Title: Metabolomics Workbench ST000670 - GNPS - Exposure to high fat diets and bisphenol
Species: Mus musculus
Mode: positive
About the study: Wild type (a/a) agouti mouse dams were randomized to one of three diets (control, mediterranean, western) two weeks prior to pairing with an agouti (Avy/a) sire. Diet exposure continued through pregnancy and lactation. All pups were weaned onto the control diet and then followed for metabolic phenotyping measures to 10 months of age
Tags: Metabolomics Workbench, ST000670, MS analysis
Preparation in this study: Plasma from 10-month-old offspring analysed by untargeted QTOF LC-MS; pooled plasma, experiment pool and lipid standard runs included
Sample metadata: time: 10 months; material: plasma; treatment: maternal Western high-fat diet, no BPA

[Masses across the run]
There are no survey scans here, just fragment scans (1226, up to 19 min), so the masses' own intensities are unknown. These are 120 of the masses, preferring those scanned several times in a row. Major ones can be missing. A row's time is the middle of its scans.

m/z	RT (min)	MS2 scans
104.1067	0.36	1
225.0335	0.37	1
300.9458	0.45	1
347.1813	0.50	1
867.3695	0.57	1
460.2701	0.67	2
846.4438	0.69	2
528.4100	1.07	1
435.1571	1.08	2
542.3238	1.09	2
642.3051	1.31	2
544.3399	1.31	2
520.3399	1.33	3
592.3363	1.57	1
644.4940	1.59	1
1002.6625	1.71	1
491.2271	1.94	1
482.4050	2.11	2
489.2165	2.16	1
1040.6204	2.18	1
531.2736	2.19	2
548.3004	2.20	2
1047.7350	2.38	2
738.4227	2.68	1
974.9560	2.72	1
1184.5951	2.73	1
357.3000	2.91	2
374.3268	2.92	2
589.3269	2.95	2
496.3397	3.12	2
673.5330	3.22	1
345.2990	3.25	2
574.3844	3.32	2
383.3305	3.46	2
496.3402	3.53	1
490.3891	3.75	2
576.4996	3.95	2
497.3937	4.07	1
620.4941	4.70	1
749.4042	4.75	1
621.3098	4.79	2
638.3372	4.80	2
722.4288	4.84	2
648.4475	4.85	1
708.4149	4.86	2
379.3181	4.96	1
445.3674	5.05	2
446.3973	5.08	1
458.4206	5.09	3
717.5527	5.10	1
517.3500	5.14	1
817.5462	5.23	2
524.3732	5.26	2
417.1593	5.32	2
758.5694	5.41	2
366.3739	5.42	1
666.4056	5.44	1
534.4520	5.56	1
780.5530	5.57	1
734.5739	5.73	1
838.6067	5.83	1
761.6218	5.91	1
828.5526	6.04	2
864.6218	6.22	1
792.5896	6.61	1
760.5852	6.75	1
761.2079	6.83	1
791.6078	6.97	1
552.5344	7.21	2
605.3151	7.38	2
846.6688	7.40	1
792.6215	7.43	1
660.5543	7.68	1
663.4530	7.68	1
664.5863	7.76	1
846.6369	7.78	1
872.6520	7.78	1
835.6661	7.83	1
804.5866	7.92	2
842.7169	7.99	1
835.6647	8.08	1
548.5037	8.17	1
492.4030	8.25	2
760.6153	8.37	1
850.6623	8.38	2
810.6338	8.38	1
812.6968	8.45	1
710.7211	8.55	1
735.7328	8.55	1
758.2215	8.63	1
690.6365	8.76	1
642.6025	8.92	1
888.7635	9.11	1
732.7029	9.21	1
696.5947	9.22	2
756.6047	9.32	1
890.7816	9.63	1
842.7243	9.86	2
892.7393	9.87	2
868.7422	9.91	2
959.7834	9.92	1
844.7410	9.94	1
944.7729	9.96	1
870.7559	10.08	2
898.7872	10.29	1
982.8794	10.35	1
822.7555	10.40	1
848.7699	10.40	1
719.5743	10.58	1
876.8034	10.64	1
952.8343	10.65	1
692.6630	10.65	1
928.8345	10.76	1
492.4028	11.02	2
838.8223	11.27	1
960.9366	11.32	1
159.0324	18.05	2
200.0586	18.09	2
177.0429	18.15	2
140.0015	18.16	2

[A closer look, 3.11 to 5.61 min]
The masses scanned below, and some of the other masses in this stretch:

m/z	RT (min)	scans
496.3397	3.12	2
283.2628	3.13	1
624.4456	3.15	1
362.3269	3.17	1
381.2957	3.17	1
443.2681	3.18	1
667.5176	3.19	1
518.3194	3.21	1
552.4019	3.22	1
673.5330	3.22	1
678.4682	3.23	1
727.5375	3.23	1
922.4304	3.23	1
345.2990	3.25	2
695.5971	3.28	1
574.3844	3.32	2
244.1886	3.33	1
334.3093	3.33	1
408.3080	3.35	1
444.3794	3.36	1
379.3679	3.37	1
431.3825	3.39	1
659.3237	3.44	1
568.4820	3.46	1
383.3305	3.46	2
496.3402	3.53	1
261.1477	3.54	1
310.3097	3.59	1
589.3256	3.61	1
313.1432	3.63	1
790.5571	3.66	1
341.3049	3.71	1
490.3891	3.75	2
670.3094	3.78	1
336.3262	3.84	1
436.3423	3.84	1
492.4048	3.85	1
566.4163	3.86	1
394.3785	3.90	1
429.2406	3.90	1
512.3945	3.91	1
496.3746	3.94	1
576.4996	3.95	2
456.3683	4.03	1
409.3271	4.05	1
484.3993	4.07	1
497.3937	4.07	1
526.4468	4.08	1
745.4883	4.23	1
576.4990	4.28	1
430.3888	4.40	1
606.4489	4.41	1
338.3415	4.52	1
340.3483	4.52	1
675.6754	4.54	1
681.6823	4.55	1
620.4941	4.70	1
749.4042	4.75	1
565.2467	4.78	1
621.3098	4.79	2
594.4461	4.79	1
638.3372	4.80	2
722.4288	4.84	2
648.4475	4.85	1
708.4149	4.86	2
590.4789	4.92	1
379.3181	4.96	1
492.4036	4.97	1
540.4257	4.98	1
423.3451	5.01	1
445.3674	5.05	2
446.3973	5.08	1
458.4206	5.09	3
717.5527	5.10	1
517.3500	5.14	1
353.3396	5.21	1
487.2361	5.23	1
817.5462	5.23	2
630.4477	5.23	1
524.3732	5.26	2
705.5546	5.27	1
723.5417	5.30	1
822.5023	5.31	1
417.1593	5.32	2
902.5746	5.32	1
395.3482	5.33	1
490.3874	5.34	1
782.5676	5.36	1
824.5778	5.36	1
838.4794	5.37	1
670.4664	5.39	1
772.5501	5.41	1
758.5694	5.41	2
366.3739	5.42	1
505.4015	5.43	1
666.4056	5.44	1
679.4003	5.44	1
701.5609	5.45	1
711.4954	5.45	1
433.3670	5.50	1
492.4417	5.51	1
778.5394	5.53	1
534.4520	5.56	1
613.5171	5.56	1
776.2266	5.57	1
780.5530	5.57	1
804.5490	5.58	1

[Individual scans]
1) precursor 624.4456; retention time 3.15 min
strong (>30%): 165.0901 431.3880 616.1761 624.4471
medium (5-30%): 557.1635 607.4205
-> Peaks explained: 607.4205 C35H59O8+, 431.3880 C29H51O2+, 165.0901 C10H13O2+. Likely formula C35H58O8 ([M+NH4]+, ion C35H62NO8+).
Structure candidates for C35H58O8 [M+NH4]+, most likely first:
  Cc1c(C)c2c(c(C)c1OC1OC(C(=O)O)C(O)C(O)C1O)CCC(C)(CCCC(C)CCCC(C)CCCC(C)C)O2 (in silico) 0.23
  none of these 0.77

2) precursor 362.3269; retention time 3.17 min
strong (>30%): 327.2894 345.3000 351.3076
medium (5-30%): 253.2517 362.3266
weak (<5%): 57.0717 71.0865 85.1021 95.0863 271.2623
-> Neutral losses: NH3 to 345.3000, H2O + NH3 to 327.2894. Fragment formulas: 345.3000 C20H41O4+, 327.2894 C20H39O3+, 271.2623 C17H35O2+, 253.2517 C17H33O+. Probably MG 17:0, C20H40O4, as [M+NH4]+.

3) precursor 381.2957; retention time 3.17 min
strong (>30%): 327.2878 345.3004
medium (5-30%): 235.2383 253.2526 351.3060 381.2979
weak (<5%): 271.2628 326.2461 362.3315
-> Assigned ions: 345.3004 C20H41O4+, 327.2878 C20H39O3+, 253.2526 C17H33O+. Tentatively the lipid MG 18:0 (C21H42O4, [M+Na]+).

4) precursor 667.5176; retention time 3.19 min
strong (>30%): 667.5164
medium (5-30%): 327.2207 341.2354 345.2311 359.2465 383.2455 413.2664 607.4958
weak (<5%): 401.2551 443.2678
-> Neutral losses: C2H4O2 to 607.4958. Candidate ion formulas, none certain: C38H72N2O5P+ 0.30. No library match.

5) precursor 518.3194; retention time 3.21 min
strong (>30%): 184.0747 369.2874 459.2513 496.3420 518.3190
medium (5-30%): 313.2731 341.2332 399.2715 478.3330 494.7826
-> Composition C24H50NNaO7P+; not identified further. This scan alone may not settle the call.

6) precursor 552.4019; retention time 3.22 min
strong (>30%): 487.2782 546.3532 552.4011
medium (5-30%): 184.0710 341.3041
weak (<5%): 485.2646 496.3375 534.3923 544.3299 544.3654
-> Composition C28H59NO7P+; not identified further. This scan alone may not settle the call. Much of the strong signal is not assigned to this ion.

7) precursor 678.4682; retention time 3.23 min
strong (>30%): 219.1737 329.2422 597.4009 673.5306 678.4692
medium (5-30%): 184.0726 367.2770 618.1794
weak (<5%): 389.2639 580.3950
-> Tentatively the lipid PS O-29:1 (C35H68NO9P, [M+H]+). This scan alone may not settle the call.

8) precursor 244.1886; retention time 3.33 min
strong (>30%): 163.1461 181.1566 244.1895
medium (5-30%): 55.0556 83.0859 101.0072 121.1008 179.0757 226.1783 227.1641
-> Neutral losses: H2O to 226.1783. No confident formula. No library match.

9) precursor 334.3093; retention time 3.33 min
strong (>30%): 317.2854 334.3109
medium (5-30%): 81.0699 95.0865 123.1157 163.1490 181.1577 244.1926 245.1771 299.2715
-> Neutral losses: H2O + NH3 to 299.2715. Fragments: 317.2854 C22H37O+, 181.1577 C12H21O+, 95.0865 C7H11+. Ion formula probably C22H40NO+.

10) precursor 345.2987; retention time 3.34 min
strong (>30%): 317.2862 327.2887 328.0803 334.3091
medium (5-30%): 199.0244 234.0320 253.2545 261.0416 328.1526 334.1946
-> Comes out with scan 2, and together they fit one molecule, C20H40O4, as [M+NH4]+ there and [M+H]+ here. The ion is then C20H41O4+.

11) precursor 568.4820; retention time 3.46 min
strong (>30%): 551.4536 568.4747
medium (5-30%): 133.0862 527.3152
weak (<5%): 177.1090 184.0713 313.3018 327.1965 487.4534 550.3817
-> Neutral losses: NH3 to 551.4536. Ion formula probably C30H66NO8+. This spectrum alone may not be enough to confirm it.
Structure candidates for C30H62O8 [M+NH4]+, most likely first:
  CCCCCCCCCCCCCCCCOCCOCCOCCOCCOCCOCCOCCO 0.21
  none of these 0.79

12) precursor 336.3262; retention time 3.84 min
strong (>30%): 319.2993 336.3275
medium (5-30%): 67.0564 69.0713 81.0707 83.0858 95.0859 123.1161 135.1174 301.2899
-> Fragment formulas: 319.2993 C22H39O+, 301.2899 C22H37+. Composition C22H42NO+; not identified further.

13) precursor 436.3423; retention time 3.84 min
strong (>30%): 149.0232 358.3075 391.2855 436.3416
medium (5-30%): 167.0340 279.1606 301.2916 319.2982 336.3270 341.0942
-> Fragments: 391.2855 C24H39O4+, 336.3270 C22H42NO+, 149.0232 C8H5O3+. Composition C26H46NO4+; not identified further. Likely class: Benzene and substituted derivatives.

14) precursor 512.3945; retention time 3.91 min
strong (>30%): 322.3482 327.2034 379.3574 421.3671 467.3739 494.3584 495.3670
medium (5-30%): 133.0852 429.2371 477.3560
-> Ion formula probably C29H54NO6+.

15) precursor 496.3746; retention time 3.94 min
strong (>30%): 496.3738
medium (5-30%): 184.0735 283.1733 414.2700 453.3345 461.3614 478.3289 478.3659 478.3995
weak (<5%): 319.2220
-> Fragments: 478.3659 C25H53NO5P+, 184.0735 C5H15NO4P+. Composition C25H55NO6P+; not identified further.

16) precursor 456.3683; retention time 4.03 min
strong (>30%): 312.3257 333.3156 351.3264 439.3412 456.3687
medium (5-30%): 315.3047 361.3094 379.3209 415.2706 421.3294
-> Fragment formulas: 439.3412 C26H47O5+, 351.3264 C23H43O2+, 333.3156 C23H41O+, 312.3257 C20H42NO+. Composition C26H50NO5+; not identified further.

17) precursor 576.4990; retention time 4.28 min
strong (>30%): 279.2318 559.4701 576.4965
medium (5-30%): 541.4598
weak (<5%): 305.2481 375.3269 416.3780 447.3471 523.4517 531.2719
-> Fragment formulas: 559.4701 C36H63O4+, 541.4598 C36H61O3+, 523.4517 C36H59O2+, 279.2318 C18H31O2+. Likely formula C36H62O4 ([M+NH4]+, ion C36H66NO4+). Likely class: Fatty Acyls.

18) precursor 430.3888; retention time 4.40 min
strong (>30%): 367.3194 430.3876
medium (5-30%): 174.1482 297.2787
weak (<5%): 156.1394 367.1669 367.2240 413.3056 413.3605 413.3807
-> Assigned product ions: 367.3194 C23H43O3+, 297.2787 C19H37O2+, 174.1482 C9H20NO2+. Ion formula probably C25H52NO4+.

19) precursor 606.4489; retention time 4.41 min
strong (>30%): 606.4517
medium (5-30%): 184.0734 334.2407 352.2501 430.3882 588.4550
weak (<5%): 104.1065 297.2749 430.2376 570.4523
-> Assigned ions: 430.3882 C25H52NO4+, 184.0734 C5H15NO4P+, 104.1065 C5H14NO+. LPC 24:1, C32H64NO7P, [M+H]+; lysophosphatidylcholine by its class-specific fragments. Double-bond position and branching are not determined.

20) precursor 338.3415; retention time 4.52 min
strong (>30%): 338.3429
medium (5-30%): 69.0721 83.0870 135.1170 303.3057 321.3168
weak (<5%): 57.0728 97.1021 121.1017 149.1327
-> Composition C22H44NO+; not identified further. Likely class: Fatty Acyls.

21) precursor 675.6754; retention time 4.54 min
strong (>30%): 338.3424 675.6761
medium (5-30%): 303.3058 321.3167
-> Assigned ions: 338.3424 C22H44NO+, 321.3167 C22H41O+. Composition C44H87N2O2+; not identified further. Likely class: Fatty Acyls.

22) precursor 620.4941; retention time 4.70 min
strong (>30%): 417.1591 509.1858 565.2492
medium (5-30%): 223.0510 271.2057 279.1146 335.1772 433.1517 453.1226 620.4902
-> Ion formula probably C34H70NO6S+. This scan alone may not settle the call. Much of the strong signal is not assigned to this ion.

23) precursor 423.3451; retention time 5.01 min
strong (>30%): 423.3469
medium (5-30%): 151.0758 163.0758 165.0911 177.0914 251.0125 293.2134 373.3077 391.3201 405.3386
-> Neutral losses: CH4O to 391.3201. Fragment formulas: 405.3386 C26H45O3+, 177.0914 C11H13O2+, 165.0911 C10H13O2+. Ion formula probably C26H47O4+.

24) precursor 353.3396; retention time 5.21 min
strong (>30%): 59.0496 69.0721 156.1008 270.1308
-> Ion formula probably C23H45O2+. This scan alone may not settle the call.

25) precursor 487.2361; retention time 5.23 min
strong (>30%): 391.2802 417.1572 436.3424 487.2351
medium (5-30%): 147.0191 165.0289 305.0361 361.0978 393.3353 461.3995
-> Fragment formulas: 417.1572 C19H31O6P2+, 361.0978 C15H23O6P2+, 305.0361 C11H15O6P2+. Ion formula probably C24H41O6P2+.
Structure candidates for C24H40O6P2 [M+H]+, most likely first:
  CC(C)(C)COP1OCC2(CO1)COP(Oc1ccc(C(C)(C)C)cc1C(C)(C)C)OC2 (in silico) 0.18
  none of these 0.82

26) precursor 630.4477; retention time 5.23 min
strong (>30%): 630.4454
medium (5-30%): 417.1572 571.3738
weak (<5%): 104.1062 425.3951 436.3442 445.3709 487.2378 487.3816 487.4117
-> Neutral losses: C3H9N to 571.3738. Fragment formulas: 571.3738 C29H57NaO7P+, 487.3816 C31H51O4+, 445.3709 C29H49O3+, 104.1062 C5H14NO+. Tentatively the lipid LPC 24:0 (C32H66NO7P, [M+Na]+).

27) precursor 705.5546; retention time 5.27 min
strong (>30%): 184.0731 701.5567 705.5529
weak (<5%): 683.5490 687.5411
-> Ion formula probably C38H78N2O7P+.

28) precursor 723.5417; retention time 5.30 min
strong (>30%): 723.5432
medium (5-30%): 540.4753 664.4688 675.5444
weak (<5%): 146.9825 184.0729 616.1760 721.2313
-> Neutral losses: C3H9N to 664.4688. Tentatively the lipid SM 34:2;O2 (C39H77N2O6P, [M+Na]+).

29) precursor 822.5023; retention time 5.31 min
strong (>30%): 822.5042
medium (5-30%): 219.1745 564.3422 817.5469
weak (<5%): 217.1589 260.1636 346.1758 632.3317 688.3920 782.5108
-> Fragments: 219.1745 C15H23O+, 217.1589 C15H21O+. Ion formula probably C48H69N3NaO7+.
Structure candidates for C48H69N3O7 [M+Na]+, most likely first:
  CC(C)(C)c1cc(Cn2c(=O)n(Cc3cc(C(C)(C)C)c(O)c(C(C)(C)C)c3)c(=O)n(C(O)c3cc(C(C)(C)C)c(O)c(C(C)(C)C)c3)c2=O)cc(C(C)(C)C)c1O (in silico) 0.05
  CC(C)(C)c1cc(Cn2c(=O)n(Cc3cc(C(C)(C)C)c(O)c(C(C)(C)C)c3)c(=O)n(Cc3cc(C(C)(C)C)c(O)c(C(C)(C)CO)c3)c2=O)cc(C(C)(C)C)c1O (in silico) 0.05
  CC(C)(C)c1cc(Cn2c(=O)n(Cc3cc(C(C)(C)C)c(O)c(C(C)(C)C)c3)c(=O)n(Cc3cc(C(C)(C)C)c(O)c(C(C)(C)C)c3O)c2=O)cc(C(C)(C)C)c1O (in silico) 0.03
  none of these 0.87

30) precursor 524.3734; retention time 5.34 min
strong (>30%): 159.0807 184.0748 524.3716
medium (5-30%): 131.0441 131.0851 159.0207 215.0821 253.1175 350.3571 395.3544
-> Composition C26H55NO7P+; not identified further. Likely class: Glycerophospholipids. This scan alone may not settle the call.

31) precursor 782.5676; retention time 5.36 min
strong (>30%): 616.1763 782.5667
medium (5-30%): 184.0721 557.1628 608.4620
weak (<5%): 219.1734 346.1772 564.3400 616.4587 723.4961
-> Fragment formulas: 723.4961 C41H72O8P+, 608.4620 C32H67NO7P+, 346.1772 C16H29NO5P+, 219.1734 C15H23O+, 184.0721 C5H15NO4P+. Ion formula probably C44H81NO8P+.

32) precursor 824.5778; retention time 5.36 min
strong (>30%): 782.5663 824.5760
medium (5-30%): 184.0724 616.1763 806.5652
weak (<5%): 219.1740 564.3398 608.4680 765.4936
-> Neutral losses: H2O to 806.5652, C2H2O to 782.5663. Fragment formulas: 806.5652 C46H81NO8P+, 782.5663 C44H81NO8P+, 608.4680 C32H67NO7P+, 184.0724 C5H15NO4P+. Likely formula C46H82NO9P ([M+H]+, ion C46H83NO9P+). Likely class: Glycerophospholipids.

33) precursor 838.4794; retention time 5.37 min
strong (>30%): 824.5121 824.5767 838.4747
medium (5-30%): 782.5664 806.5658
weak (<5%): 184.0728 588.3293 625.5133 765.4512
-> Ion formula probably C48H69KN3O7+. Another ion of the same compound would help confirm this.

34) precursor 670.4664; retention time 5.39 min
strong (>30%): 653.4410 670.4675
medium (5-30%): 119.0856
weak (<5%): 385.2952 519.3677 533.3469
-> Neutral losses: NH3 to 653.4410. Fragments: 653.4410 C40H61O7+, 119.0856 C9H11+. Likely formula C40H60O7 ([M+NH4]+, ion C40H64NO7+).

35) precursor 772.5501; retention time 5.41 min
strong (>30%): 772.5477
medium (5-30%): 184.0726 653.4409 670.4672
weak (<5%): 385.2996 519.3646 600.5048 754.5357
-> Probably PC 34:3;O, C42H78NO9P, as [M+H]+.

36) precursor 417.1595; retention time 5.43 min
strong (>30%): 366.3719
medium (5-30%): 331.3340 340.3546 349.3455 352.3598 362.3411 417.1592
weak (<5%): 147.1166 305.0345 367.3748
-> Composition C19H31O6P2+; not identified further. This scan alone may not settle the call. Much of the strong signal is not assigned to this ion.

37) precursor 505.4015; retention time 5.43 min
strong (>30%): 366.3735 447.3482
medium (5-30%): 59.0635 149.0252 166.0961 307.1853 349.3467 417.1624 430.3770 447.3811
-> Candidate ion formulas, none certain: C30H53N2O4+ 0.25. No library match.

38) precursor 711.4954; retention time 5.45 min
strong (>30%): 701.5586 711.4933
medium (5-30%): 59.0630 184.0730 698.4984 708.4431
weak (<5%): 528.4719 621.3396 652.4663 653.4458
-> Ion formula probably C42H67N2O7+. Another ion of the same compound would help confirm this.

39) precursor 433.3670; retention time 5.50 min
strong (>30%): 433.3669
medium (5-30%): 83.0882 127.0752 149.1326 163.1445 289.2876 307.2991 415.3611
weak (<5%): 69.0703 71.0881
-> Candidate ion formulas, none certain: C28H49O3+ 0.61. If right, neutral C28H48O3, [M+H]+. If C28H49O3+: assigned product ions: 307.2991 C21H39O+, 289.2876 C21H37+, 149.1326 C11H17+, 127.0752 C7H11O2+. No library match.

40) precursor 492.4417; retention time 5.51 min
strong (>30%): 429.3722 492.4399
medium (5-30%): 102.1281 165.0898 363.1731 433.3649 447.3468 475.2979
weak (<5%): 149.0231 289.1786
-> Small ions: 102.1281 C6H16N+. Candidate ion formulas, none certain: C31H58NO3+ 0.49. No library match.

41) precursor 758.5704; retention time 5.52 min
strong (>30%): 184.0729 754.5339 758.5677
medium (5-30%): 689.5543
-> Ion formula probably C42H81NO8P+.

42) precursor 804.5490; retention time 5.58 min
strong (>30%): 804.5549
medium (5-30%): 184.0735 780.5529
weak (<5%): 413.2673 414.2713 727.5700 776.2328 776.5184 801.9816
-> Assigned ions: 776.5184 C44H75NO8P+, 184.0735 C5H15NO4P+. [M+H]+ of PC 38:7, C46H78NO8P.

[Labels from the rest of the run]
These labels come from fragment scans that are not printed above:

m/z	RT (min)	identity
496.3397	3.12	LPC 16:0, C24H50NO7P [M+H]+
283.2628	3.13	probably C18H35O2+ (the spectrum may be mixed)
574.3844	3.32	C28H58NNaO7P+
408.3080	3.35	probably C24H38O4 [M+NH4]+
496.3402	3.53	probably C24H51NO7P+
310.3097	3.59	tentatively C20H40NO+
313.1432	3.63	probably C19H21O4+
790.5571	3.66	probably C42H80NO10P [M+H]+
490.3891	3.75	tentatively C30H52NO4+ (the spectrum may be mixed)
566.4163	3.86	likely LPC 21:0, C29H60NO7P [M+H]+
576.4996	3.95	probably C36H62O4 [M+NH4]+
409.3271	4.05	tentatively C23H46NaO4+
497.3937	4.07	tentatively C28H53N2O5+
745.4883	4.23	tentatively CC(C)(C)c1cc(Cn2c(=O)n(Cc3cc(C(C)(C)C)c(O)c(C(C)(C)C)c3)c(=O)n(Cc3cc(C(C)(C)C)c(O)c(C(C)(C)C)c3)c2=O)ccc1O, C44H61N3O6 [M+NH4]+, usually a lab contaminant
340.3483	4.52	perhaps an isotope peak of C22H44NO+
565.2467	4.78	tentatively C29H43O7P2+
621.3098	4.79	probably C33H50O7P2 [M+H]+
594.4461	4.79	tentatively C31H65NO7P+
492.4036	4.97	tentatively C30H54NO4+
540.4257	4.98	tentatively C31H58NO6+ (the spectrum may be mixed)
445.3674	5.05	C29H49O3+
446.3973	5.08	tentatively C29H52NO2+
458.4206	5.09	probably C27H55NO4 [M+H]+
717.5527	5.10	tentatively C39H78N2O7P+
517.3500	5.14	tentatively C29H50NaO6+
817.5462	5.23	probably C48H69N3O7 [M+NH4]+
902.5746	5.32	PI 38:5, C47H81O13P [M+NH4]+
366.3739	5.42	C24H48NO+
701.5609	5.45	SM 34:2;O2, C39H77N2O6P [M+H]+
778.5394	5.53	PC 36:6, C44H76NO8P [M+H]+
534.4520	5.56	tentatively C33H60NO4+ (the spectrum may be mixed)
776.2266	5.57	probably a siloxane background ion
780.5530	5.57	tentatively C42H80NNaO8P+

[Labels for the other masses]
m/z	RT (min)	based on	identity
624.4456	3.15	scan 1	probably C35H58O8 [M+NH4]+
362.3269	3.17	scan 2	likely MG 17:0, C20H40O4 [M+NH4]+
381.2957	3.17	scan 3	tentatively MG 18:0, C21H42O4 [M+Na]+
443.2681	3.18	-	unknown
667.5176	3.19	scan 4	unknown
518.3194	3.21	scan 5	probably C24H50NNaO7P+
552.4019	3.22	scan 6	probably C28H59NO7P+ (the spectrum may be mixed)
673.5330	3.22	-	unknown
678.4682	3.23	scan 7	tentatively PS O-29:1, C35H68NO9P [M+H]+
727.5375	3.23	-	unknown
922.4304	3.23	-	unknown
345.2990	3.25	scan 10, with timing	probably [M+H]+ of the molecule that gives 362.3269 (likely MG 17:0)
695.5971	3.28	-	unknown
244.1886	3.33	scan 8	unknown
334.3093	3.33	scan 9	tentatively C22H40NO+
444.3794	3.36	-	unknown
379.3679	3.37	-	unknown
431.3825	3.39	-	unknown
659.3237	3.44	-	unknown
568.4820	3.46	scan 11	tentatively C30H66NO8+
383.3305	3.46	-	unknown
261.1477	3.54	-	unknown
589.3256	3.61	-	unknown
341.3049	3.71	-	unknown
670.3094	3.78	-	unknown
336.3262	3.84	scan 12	C22H42NO+
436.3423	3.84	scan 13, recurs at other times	C26H46NO4+ (perhaps background, or a peak's tail)
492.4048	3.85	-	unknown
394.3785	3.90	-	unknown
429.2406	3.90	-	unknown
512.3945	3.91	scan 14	tentatively C29H54NO6+
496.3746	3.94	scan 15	C25H55NO6P+
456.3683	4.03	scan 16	C26H50NO5+
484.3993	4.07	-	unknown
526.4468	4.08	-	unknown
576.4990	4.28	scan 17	probably C36H62O4 [M+NH4]+
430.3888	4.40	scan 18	tentatively C25H52NO4+
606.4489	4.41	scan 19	LPC 24:1, C32H64NO7P [M+H]+
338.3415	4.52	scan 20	C22H44NO+
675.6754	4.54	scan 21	C44H87N2O2+
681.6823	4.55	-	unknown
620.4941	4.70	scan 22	tentatively C34H70NO6S+ (the spectrum may be mixed)
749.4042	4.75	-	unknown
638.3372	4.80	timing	probably [M+NH4]+ of the molecule that gives 621.3098 (C33H50O7P2)
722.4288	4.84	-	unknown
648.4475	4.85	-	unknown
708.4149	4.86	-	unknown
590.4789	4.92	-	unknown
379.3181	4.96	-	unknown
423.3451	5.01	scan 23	tentatively C26H47O4+
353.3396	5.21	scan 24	tentatively C23H45O2+
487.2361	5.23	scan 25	tentatively C24H41O6P2+
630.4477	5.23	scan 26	tentatively LPC 24:0, C32H66NO7P [M+Na]+
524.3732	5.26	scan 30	probably C26H55NO7P+
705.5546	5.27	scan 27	tentatively C38H78N2O7P+
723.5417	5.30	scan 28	tentatively SM 34:2;O2, C39H77N2O6P [M+Na]+
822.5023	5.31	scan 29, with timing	probably [M+Na]+ of the molecule that gives 817.5462 (C48H69N3O7)
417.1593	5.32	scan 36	probably C19H31O6P2+ (the spectrum may be mixed)
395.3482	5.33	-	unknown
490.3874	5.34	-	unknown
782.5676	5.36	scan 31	tentatively C44H81NO8P+
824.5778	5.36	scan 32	probably C46H82NO9P [M+H]+
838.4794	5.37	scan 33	tentatively C48H69KN3O7+
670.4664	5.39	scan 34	probably C40H60O7 [M+NH4]+
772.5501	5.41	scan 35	likely PC 34:3;O, C42H78NO9P [M+H]+
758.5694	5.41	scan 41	tentatively C42H81NO8P+
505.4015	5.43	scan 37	unknown
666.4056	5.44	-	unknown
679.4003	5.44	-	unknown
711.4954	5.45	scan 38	tentatively C42H67N2O7+
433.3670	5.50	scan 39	unknown
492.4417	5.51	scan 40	unknown
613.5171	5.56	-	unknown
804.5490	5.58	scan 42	PC 38:7, C46H78NO8P [M+H]+

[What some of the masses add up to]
- At 3.17 min, 2 masses probably come from one molecule, likely MG 17:0 (C20H40O4): 362.3269 [M+NH4]+ and 345.2990 [M+H]+.
- At 4.79 min, 2 masses probably come from one molecule, C33H50O7P2: 621.3098 [M+H]+ and 638.3372 [M+NH4]+.
- At 5.23 min, 2 masses probably come from one molecule, C48H69N3O7: 817.5462 [M+NH4]+ and 822.5023 [M+Na]+.